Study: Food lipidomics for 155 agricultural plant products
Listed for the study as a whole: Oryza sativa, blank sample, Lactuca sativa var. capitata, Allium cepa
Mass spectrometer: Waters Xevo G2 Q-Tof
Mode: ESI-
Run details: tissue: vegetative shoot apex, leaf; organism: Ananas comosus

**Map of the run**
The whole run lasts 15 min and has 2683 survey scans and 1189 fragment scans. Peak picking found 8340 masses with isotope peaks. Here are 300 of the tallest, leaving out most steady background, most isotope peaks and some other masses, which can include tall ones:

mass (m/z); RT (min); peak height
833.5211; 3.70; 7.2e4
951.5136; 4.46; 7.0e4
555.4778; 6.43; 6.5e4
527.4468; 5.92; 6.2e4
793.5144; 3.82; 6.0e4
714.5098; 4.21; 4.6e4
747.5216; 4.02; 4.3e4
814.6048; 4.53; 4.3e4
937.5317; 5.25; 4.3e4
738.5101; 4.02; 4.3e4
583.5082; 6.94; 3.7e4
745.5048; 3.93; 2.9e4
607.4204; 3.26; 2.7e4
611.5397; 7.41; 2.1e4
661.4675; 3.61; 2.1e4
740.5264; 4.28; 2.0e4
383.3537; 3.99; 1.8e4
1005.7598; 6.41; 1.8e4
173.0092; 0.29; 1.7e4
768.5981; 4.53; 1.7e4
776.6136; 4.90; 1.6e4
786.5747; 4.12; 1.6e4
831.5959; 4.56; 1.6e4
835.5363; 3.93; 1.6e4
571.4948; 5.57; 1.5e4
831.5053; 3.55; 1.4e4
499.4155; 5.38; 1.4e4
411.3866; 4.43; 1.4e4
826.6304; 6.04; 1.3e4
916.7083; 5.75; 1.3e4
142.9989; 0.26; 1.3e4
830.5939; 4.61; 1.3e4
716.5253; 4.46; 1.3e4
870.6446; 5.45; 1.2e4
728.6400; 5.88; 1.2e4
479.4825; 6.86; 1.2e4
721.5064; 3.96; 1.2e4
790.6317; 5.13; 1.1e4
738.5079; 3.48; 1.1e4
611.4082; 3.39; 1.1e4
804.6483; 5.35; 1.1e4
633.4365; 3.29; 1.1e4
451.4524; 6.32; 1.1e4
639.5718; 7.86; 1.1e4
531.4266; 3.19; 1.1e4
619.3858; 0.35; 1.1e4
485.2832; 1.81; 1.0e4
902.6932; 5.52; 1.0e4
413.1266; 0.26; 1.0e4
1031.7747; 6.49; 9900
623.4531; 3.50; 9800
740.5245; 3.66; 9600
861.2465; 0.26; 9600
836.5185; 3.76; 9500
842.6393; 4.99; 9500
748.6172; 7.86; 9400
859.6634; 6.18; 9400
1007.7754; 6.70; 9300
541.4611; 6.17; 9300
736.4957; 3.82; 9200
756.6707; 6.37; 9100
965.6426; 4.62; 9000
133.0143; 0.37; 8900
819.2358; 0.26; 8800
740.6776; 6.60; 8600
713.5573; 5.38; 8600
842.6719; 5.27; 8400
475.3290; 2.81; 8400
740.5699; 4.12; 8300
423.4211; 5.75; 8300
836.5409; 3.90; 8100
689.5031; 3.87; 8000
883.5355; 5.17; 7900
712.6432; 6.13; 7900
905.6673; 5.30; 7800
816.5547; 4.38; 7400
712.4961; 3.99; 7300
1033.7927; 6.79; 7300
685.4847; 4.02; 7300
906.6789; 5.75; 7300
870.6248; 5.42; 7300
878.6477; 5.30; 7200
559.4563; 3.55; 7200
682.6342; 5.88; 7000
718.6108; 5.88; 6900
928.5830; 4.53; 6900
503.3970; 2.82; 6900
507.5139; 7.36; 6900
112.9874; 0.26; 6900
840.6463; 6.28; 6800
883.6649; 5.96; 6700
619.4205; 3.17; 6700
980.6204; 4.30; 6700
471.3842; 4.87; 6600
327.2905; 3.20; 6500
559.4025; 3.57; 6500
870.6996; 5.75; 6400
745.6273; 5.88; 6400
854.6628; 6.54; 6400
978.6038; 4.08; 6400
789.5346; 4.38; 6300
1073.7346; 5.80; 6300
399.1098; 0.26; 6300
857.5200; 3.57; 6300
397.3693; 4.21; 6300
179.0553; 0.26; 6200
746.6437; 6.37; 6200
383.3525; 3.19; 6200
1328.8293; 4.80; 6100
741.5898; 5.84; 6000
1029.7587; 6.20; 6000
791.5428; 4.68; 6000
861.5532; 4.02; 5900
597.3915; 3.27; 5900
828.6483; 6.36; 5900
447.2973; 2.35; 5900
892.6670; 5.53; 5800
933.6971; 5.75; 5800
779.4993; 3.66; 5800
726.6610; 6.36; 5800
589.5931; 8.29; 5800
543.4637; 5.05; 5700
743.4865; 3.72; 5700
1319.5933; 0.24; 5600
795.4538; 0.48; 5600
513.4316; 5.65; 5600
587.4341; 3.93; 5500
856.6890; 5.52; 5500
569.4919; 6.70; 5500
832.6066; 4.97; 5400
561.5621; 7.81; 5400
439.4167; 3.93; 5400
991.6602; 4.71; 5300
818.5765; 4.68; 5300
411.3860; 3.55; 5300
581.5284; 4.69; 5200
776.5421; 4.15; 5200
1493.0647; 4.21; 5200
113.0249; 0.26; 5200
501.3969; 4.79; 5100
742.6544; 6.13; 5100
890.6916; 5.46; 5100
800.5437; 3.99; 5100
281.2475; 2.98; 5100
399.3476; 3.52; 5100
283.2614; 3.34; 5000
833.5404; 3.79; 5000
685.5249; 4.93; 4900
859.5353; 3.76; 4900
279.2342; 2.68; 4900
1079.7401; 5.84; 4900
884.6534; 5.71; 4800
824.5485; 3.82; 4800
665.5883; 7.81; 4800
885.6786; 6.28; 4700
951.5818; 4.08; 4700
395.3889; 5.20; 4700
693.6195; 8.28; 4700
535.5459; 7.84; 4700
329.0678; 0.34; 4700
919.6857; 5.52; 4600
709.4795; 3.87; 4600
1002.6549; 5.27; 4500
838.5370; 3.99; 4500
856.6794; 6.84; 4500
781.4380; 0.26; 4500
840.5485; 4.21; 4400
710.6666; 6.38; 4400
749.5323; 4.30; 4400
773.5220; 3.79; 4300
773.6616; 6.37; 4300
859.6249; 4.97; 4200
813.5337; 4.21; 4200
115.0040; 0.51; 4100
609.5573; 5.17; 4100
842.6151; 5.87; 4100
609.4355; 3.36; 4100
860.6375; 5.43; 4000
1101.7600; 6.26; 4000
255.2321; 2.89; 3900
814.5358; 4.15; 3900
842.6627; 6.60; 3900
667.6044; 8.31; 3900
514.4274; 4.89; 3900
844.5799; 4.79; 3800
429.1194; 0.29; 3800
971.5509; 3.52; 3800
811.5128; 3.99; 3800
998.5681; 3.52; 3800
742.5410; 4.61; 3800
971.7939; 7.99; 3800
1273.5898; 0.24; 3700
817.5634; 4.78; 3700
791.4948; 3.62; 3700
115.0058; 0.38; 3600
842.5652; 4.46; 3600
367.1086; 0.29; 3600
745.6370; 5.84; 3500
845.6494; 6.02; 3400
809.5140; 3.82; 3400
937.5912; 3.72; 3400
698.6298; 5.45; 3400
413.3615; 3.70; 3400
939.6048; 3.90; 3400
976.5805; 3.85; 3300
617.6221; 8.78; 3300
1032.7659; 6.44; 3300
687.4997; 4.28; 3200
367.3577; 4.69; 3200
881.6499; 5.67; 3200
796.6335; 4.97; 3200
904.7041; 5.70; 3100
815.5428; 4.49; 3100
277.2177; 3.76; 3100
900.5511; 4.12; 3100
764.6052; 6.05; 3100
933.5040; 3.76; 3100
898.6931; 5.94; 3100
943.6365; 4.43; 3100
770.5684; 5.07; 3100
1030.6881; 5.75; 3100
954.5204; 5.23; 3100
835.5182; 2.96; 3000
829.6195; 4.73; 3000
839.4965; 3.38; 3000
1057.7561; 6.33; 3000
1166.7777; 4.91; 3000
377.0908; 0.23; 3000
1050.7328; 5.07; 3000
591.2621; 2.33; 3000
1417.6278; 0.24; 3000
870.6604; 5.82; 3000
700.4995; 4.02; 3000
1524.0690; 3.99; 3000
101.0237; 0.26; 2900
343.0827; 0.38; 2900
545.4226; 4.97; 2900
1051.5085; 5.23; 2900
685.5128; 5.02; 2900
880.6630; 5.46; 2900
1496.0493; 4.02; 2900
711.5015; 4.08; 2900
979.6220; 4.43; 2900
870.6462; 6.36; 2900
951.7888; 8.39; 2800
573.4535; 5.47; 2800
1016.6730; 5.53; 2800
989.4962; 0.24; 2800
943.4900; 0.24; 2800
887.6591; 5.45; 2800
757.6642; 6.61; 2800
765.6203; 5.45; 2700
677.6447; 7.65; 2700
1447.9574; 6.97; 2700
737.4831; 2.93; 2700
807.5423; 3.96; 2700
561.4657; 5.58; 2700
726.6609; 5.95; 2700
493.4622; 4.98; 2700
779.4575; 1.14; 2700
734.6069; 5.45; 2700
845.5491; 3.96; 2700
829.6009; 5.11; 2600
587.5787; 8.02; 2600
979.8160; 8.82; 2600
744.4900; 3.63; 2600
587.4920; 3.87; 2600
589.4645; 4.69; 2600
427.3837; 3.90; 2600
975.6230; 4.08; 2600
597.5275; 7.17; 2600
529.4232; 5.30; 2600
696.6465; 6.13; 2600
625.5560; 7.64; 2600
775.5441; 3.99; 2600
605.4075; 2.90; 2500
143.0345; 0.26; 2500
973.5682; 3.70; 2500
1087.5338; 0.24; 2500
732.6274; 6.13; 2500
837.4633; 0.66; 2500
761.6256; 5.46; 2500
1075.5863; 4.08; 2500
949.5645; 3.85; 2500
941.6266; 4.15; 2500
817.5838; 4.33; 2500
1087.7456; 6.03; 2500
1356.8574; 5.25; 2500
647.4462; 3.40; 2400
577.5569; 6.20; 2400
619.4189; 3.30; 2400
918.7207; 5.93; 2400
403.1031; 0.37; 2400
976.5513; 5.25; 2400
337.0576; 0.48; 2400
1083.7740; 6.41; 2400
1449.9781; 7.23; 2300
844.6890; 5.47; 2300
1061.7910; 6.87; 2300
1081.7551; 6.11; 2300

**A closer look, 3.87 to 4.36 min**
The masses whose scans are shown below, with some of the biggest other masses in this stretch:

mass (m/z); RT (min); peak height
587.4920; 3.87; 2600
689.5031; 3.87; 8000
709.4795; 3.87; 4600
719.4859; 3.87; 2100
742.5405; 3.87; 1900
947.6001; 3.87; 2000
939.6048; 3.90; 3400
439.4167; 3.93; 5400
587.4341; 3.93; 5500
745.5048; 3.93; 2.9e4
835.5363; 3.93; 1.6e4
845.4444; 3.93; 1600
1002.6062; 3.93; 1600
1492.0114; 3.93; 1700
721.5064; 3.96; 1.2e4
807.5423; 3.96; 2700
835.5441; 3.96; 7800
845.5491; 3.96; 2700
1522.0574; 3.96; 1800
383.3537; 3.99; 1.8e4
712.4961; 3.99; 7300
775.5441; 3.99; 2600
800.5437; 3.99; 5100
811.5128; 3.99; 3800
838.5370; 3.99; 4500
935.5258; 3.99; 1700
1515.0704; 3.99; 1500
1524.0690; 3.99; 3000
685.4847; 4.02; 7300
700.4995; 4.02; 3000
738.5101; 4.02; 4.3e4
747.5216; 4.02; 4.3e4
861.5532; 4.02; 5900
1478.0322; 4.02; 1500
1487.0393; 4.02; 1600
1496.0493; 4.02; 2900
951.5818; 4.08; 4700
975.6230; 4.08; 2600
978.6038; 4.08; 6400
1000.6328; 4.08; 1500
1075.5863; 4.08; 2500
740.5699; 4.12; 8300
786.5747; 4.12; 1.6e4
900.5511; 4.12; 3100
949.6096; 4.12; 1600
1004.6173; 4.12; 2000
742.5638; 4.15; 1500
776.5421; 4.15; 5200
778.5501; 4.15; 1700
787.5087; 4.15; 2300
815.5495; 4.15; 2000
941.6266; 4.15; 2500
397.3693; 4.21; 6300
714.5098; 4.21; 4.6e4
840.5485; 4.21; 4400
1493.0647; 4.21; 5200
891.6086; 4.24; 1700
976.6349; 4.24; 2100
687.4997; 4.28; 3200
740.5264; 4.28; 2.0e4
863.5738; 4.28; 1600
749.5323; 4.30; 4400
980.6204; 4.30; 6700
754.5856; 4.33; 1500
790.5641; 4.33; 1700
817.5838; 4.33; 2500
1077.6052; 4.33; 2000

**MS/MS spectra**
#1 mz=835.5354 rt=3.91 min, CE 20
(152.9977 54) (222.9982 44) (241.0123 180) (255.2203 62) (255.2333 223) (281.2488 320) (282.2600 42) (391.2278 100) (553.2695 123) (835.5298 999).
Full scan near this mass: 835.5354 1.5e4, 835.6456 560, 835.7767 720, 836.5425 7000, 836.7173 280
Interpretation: [M-H]- of PI 16:0_18:1, C43H81O13P (rule-based lipid annotation).
Peak formulas, by exact mass: 835.5298: C43H80O13P- (precursor) | 281.2488: C18H33O2- | 255.2333: C16H31O2- | 241.0123: C6H10O8P-

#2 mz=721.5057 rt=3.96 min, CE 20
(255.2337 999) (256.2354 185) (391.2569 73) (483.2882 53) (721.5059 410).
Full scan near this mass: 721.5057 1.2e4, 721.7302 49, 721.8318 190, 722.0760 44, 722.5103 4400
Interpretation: Best ion formula, uncertain: C38H74O10P-.
Peak formulas, by exact mass: 721.5059: C38H74O10P- (precursor) | 255.2337: C16H31O2-

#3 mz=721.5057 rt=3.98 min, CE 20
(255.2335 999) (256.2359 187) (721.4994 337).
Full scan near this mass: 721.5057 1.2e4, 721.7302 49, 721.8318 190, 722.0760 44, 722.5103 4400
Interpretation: Best ion formula, uncertain: C38H74O10P-.
Peak formulas, by exact mass: 721.4994: C38H74O10P- (precursor) | 255.2335: C16H31O2-

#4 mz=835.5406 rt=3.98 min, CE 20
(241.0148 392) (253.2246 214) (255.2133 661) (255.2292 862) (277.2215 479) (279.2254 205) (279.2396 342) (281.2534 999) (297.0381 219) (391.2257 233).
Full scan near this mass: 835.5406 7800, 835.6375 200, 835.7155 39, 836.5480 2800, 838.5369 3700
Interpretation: Best ion formula, uncertain: C43H80O13P-.

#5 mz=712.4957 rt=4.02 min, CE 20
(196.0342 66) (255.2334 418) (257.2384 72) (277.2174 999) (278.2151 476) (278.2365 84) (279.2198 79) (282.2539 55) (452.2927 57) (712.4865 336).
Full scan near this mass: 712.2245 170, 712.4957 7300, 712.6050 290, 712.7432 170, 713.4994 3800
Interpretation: C39H71NO8P-; most likely C39H72NO8P as [M-H]-. No structure assigned. Class: Glycerophospholipids.
Peak formulas, by exact mass: 712.4865: C39H71NO8P- (precursor) | 452.2927: C25H43NO4P- | 278.2365: C14H32NO4- | 278.2151: C17H28NO2- | 277.2174: C18H29O2- | 255.2334: C16H31O2-
Chance of each structure for C39H72NO8P [M-H]-: CCC=CCC=CCC=CCCCCCCCC(=O)OCC(O)COP(=O)(O)OCCNC(=O)CCCCCCCCCCCCCCC, p=0.10 | not listed, p=0.90

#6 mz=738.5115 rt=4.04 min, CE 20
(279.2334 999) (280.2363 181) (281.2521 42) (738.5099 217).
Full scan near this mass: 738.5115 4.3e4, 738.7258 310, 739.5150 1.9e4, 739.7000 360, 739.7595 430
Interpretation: C41H73NO8P-; most likely C41H74NO8P as [M-H]-. No structure assigned. Class: Glycerophospholipids.
Peak formulas, by exact mass: 738.5099: C41H73NO8P- (precursor) | 279.2334: C18H31O2-

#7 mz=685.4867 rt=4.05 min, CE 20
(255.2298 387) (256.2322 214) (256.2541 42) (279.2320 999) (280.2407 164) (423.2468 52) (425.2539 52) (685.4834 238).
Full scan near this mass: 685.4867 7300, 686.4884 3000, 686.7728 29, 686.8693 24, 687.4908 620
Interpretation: C38H70O8P-; most likely C38H71O8P as [M-H]-. No structure assigned. Class: Glycerophospholipids.
Peak formulas, by exact mass: 685.4834: C38H70O8P- (precursor) | 279.2320: C18H31O2-
Chance of each structure for C38H71O8P [M-H]-: CCCCCC=CCC=CCCCCCCCC(=O)OCC(COP(=O)(O)OC)OC(=O)CCCCCCCCCCCCCCC (in silico), p=0.13 | CCCCCCC=CCCCCCCCC(=O)OCC(COP(=O)(O)OC)OC(=O)CCCCCCCC=CCCCCCCCC, p=0.11 | CCCCCCCC=CCCCCCCCC(=O)OCC(COP(=O)(O)OC)OC(=O)CCCCCCCC=CCCCCCCC, p=0.04 | not listed, p=0.72

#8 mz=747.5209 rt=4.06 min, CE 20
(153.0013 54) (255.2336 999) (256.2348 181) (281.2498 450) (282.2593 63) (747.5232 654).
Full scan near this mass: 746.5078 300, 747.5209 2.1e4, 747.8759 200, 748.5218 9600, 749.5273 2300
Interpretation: Best ion formula, uncertain: C40H76O10P-.
Peak formulas, by exact mass: 747.5232: C40H76O10P- (precursor) | 281.2498: C18H33O2- | 255.2336: C16H31O2-

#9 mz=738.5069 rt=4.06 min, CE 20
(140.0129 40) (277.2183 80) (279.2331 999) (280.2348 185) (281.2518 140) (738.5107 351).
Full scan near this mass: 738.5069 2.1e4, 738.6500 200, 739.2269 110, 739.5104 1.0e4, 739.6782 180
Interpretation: phosphatidylethanolamine; PE 18:2_18:2; C41H74NO8P; [M-H]-. Double-bond positions are not determined.
Peak formulas, by exact mass: 738.5107: C41H73NO8P- (precursor) | 279.2331: C18H31O2- | 277.2183: C18H29O2-

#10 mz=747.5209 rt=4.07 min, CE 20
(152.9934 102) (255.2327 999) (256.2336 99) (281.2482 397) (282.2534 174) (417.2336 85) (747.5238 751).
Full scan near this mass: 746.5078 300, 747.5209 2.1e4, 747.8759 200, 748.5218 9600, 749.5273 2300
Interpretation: Best ion formula, uncertain: C40H76O10P-.
Peak formulas, by exact mass: 747.5238: C40H76O10P- (precursor) | 281.2482: C18H33O2- | 255.2327: C16H31O2-

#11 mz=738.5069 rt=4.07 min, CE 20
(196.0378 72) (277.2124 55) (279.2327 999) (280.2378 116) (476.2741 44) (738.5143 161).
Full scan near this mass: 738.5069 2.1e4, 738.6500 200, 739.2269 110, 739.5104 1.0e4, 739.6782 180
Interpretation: Level 3: PE 18:2_18:2 | C41H74NO8P | [M-H]-.
Peak formulas, by exact mass: 738.5143: C41H73NO8P- (precursor) | 279.2327: C18H31O2- | 196.0378: C5H11NO5P-

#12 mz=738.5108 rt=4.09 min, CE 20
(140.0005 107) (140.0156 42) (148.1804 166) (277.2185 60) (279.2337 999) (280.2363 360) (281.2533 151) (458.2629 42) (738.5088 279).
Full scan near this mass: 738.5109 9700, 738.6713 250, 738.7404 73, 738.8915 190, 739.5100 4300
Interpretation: C41H73NO8P-; most likely C41H74NO8P as [M-H]-. No structure assigned. Class: Glycerophospholipids.
Peak formulas, by exact mass: 738.5088: C41H73NO8P- (precursor) | 279.2337: C18H31O2- | 277.2185: C18H29O2-

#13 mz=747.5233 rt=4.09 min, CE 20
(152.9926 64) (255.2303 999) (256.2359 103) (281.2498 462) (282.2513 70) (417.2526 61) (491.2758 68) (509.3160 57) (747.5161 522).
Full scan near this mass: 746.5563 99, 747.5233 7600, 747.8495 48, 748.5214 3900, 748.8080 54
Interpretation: Ion formula C40H76O10P-; adduct and structure open. This scan alone may not settle the call. Much of the strong signal is not assigned to this ion.

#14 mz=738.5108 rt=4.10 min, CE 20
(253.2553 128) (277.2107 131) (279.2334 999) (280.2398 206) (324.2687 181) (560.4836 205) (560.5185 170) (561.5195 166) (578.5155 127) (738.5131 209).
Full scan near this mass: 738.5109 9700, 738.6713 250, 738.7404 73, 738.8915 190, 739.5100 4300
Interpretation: A weak lead: PE 36:4, C41H74NO8P, [M-H]-.
Peak formulas, by exact mass: 738.5131: C41H73NO8P- (precursor) | 578.5155: C36H68NO4- | 279.2334: C18H31O2- | 253.2553: C17H33O-

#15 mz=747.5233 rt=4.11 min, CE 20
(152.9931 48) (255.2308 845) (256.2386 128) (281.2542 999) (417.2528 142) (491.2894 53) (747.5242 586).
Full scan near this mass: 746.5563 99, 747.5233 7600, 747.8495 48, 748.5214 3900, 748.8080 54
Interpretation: Ion formula C40H76O10P-; adduct and structure open. This scan alone may not settle the call.

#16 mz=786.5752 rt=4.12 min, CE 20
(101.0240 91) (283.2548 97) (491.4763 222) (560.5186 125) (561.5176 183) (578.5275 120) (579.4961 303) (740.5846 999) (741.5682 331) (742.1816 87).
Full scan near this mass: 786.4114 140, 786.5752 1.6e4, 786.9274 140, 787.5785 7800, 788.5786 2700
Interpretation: Best ion formula, uncertain: C43H80NO11-. This scan alone may not settle the call.

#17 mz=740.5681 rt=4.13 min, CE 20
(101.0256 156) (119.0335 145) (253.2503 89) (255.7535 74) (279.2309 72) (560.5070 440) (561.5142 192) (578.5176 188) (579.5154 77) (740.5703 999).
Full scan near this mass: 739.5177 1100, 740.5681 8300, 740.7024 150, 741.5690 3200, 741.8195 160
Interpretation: C42H78NO9-; most likely C42H79NO9 as [M-H]-. No structure assigned. Class: Sphingolipids.
Peak formulas, by exact mass: 740.5703: C42H78NO9- (precursor) | 579.5154: C40H67O2- | 578.5176: C36H68NO4- | 560.5070: C36H66NO3- | 279.2309: C18H31O2- | 101.0256: C4H5O3-

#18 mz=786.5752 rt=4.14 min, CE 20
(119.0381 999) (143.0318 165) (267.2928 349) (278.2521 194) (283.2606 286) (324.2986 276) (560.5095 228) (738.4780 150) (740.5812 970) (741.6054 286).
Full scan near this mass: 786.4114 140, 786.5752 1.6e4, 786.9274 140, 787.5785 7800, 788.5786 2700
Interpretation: Elutes with scan 17, and the two masses fit one molecule, C42H79NO9, as [M-H]- there and [M+HCOO]- here. That would make the ion C43H80NO11-.

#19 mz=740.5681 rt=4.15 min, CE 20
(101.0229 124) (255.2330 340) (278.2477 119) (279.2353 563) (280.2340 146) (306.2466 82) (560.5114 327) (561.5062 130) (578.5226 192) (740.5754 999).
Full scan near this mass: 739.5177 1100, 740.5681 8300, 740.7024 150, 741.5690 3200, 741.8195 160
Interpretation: C42H78NO9-; most likely C42H79NO9 as [M-H]-. No structure assigned. Class: Sphingolipids.
Peak formulas, by exact mass: 740.5754: C42H78NO9- (precursor) | 306.2466: C19H32NO2- | 279.2353: C18H31O2- | 278.2477: C18H32NO- | 255.2330: C16H31O2-

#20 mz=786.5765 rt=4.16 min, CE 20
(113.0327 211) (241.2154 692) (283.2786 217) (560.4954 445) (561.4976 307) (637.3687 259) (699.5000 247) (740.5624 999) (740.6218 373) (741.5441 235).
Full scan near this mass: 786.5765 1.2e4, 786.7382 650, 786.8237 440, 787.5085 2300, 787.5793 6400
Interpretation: Comes out with scan 17, and the two masses fit one molecule, C42H79NO9, as [M-H]- there and [M+HCOO]- here. So this ion is probably C43H80NO11-.
Peak formulas, by exact mass: 740.5624: C42H78NO9- | 699.5000: C39H71O10- | 241.2154: C15H29O2-

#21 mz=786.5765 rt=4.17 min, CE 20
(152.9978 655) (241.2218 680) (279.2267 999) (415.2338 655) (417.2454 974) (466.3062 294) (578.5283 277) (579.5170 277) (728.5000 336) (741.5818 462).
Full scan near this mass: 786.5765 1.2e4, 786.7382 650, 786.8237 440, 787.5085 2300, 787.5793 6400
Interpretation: Comes out with scan 17, and the two masses fit one molecule, C42H79NO9, as [M-H]- there and [M+HCOO]- here. The ion is then C43H80NO11-.
Peak formulas, by exact mass: 728.5000: C39H70NO11- | 579.5170: C40H67O2- | 578.5283: C40H68NO- | 466.3062: C22H44NO9- | 417.2454: C28H33O3- | 415.2338: C21H35O8-

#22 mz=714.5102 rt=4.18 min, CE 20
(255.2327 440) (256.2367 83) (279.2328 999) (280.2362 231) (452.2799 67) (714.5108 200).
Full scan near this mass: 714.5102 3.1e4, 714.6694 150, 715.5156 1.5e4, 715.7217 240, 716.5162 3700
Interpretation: [M-H]- of PE 16:0_18:2, C39H74NO8P (rule-based lipid annotation).
Peak formulas, by exact mass: 714.5108: C39H73NO8P- (precursor) | 452.2799: C21H43NO7P- | 279.2328: C18H31O2- | 255.2327: C16H31O2-

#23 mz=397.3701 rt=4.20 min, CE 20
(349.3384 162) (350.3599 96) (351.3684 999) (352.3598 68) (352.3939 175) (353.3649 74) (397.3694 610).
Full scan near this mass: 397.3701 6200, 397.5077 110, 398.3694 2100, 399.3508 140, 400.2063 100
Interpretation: Ion formula C25H49O3-; adduct and structure open. This scan alone may not settle the call.

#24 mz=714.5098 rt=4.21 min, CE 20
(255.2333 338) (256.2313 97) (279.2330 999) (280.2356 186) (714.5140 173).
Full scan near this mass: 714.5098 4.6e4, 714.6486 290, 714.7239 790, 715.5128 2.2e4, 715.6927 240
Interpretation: Lipid: PE 16:0_18:2 (C39H74NO8P, [M-H]-). Chain lengths come from the fragments; sn-positions and double-bond positions are open.
Peak formulas, by exact mass: 714.5140: C39H73NO8P- (precursor) | 279.2330: C18H31O2- | 255.2333: C16H31O2-

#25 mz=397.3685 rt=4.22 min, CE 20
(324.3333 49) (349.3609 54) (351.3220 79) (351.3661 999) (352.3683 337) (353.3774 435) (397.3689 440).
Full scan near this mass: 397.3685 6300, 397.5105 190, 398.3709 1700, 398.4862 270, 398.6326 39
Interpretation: Ion formula C25H49O3-; adduct and structure open. Class: Fatty Acyls.
Peak formulas, by exact mass: 397.3689: C25H49O3- (precursor) | 353.3774: C24H49O- | 351.3661: C24H47O-

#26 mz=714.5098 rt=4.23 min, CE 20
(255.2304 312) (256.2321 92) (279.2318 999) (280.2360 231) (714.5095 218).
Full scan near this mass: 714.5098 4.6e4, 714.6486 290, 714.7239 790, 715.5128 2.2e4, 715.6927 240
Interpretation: Level 3: PE 16:0_18:2 | C39H74NO8P | [M-H]-.
Peak formulas, by exact mass: 714.5095: C39H73NO8P- (precursor) | 279.2318: C18H31O2-

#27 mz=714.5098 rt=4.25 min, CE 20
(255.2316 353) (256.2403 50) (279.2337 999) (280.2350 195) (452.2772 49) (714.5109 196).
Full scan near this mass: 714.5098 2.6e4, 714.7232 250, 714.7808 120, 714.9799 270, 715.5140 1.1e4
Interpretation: Lipid: PE 16:0_18:2 (C39H74NO8P, [M-H]-).
Peak formulas, by exact mass: 714.5109: C39H73NO8P- (precursor) | 452.2772: C21H43NO7P- | 279.2337: C18H31O2- | 255.2316: C16H31O2-

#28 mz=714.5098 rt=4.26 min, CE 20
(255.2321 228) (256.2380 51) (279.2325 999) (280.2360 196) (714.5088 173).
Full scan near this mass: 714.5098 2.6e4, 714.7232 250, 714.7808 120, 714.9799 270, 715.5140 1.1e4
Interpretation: C39H73NO8P-; most likely C39H74NO8P as [M-H]-. No structure assigned. Class: Glycerophospholipids.
Peak formulas, by exact mass: 714.5088: C39H73NO8P- (precursor) | 279.2325: C18H31O2- | 255.2321: C16H31O2-

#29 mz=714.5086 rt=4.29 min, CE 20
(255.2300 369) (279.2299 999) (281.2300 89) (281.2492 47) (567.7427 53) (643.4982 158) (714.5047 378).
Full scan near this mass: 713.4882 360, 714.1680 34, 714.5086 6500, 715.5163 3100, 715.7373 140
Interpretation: Ion formula C39H73NO8P-; adduct and structure open. This scan alone may not settle the call. Much of the strong signal is not assigned to this ion.

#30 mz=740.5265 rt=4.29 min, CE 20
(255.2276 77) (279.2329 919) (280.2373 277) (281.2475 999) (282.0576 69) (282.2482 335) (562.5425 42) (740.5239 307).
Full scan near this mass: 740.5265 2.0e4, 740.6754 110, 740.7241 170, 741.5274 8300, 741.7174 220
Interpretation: C41H75NO8P-; most likely C41H76NO8P as [M-H]-. No structure assigned. Class: Glycerophospholipids.
Peak formulas, by exact mass: 740.5239: C41H75NO8P- (precursor) | 281.2475: C18H33O2- | 279.2329: C18H31O2-

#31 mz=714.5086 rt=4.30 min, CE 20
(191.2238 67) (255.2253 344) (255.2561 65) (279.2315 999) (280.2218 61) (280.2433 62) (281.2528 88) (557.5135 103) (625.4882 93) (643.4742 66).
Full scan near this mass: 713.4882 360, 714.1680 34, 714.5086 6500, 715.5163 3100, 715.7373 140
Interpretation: A weak lead: PE 34:2, C39H74NO8P, [M-H]-.
Peak formulas, by exact mass: 643.4742: C36H68O7P- | 625.4882: C33H70O8P- | 557.5135: C34H69O5- | 279.2315: C18H31O2-

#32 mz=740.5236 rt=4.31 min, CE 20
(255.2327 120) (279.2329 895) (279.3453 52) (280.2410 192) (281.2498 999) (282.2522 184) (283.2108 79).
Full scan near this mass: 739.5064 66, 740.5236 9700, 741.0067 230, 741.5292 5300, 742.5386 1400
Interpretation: C41H75NO8P-; most likely C41H76NO8P as [M-H]-. No structure assigned. Class: Glycerophospholipids.
Peak formulas, by exact mass: 281.2498: C18H33O2- | 279.2329: C18H31O2- | 255.2327: C16H31O2-

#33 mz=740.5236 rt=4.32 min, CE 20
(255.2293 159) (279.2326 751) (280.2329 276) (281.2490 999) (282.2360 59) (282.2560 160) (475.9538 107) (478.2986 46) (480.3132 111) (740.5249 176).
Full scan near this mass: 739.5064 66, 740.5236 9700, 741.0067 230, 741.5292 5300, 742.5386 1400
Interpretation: C41H75NO8P-; most likely C41H76NO8P as [M-H]-. No structure assigned. Class: Glycerophospholipids.
Peak formulas, by exact mass: 740.5249: C41H75NO8P- (precursor) | 480.3132: C23H47NO7P- | 478.2986: C23H45NO7P- | 281.2490: C18H33O2- | 279.2326: C18H31O2-

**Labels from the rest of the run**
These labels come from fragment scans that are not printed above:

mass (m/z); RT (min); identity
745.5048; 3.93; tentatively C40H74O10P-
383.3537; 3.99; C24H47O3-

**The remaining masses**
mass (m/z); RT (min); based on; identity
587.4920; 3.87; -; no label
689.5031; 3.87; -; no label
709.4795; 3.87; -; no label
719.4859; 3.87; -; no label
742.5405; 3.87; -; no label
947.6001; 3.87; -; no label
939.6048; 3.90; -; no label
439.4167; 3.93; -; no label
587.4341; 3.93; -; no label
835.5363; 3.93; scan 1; PI 16:0_18:1, C43H81O13P [M-H]-
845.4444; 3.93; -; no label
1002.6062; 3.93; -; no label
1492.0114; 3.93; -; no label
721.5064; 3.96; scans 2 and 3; tentatively C38H74O10P-
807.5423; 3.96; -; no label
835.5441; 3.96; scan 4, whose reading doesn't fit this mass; no label
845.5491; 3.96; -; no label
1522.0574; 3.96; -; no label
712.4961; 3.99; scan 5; probably C39H72NO8P [M-H]-
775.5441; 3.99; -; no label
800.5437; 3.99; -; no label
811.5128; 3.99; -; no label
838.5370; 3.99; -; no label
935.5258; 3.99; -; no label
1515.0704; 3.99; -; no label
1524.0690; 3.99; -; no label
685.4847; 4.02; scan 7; probably C38H71O8P [M-H]-
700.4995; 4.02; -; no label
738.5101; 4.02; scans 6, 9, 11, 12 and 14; PE 18:2_18:2, C41H74NO8P [M-H]-
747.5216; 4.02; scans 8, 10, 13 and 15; tentatively C40H76O10P-
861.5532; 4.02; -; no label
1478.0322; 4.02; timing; probably [2M-H]- of the molecule that gives 738.5101 (PE 18:2_18:2)
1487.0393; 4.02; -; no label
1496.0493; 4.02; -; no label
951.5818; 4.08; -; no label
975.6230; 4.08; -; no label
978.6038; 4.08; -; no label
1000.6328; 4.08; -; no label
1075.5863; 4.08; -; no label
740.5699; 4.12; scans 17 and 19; probably C42H79NO9 [M-H]-
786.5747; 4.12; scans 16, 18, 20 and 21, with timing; probably [M+HCOO]- of the molecule that gives 740.5699 (C42H79NO9)
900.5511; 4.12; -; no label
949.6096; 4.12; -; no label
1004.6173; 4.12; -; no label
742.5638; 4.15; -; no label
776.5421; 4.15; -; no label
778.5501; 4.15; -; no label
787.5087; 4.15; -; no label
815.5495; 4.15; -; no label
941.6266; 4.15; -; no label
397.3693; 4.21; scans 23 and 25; probably C25H49O3-
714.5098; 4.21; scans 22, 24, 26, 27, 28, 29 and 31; PE 16:0_18:2, C39H74NO8P [M-H]-
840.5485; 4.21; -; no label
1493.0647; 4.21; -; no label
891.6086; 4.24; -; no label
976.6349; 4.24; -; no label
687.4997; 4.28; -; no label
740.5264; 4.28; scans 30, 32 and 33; probably C41H76NO8P [M-H]-
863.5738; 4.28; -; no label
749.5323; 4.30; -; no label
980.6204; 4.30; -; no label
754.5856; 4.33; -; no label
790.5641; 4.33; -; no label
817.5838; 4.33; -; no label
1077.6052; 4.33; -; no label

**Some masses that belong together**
- At 4.02 min, 2 masses probably come from one molecule, PE 18:2_18:2 (C41H74NO8P): 738.5101 [M-H]- and 1478.0322 [2M-H]-.
- At 4.12 min, 2 masses probably come from one molecule, C42H79NO9: 740.5699 [M-H]- and 786.5747 [M+HCOO]-.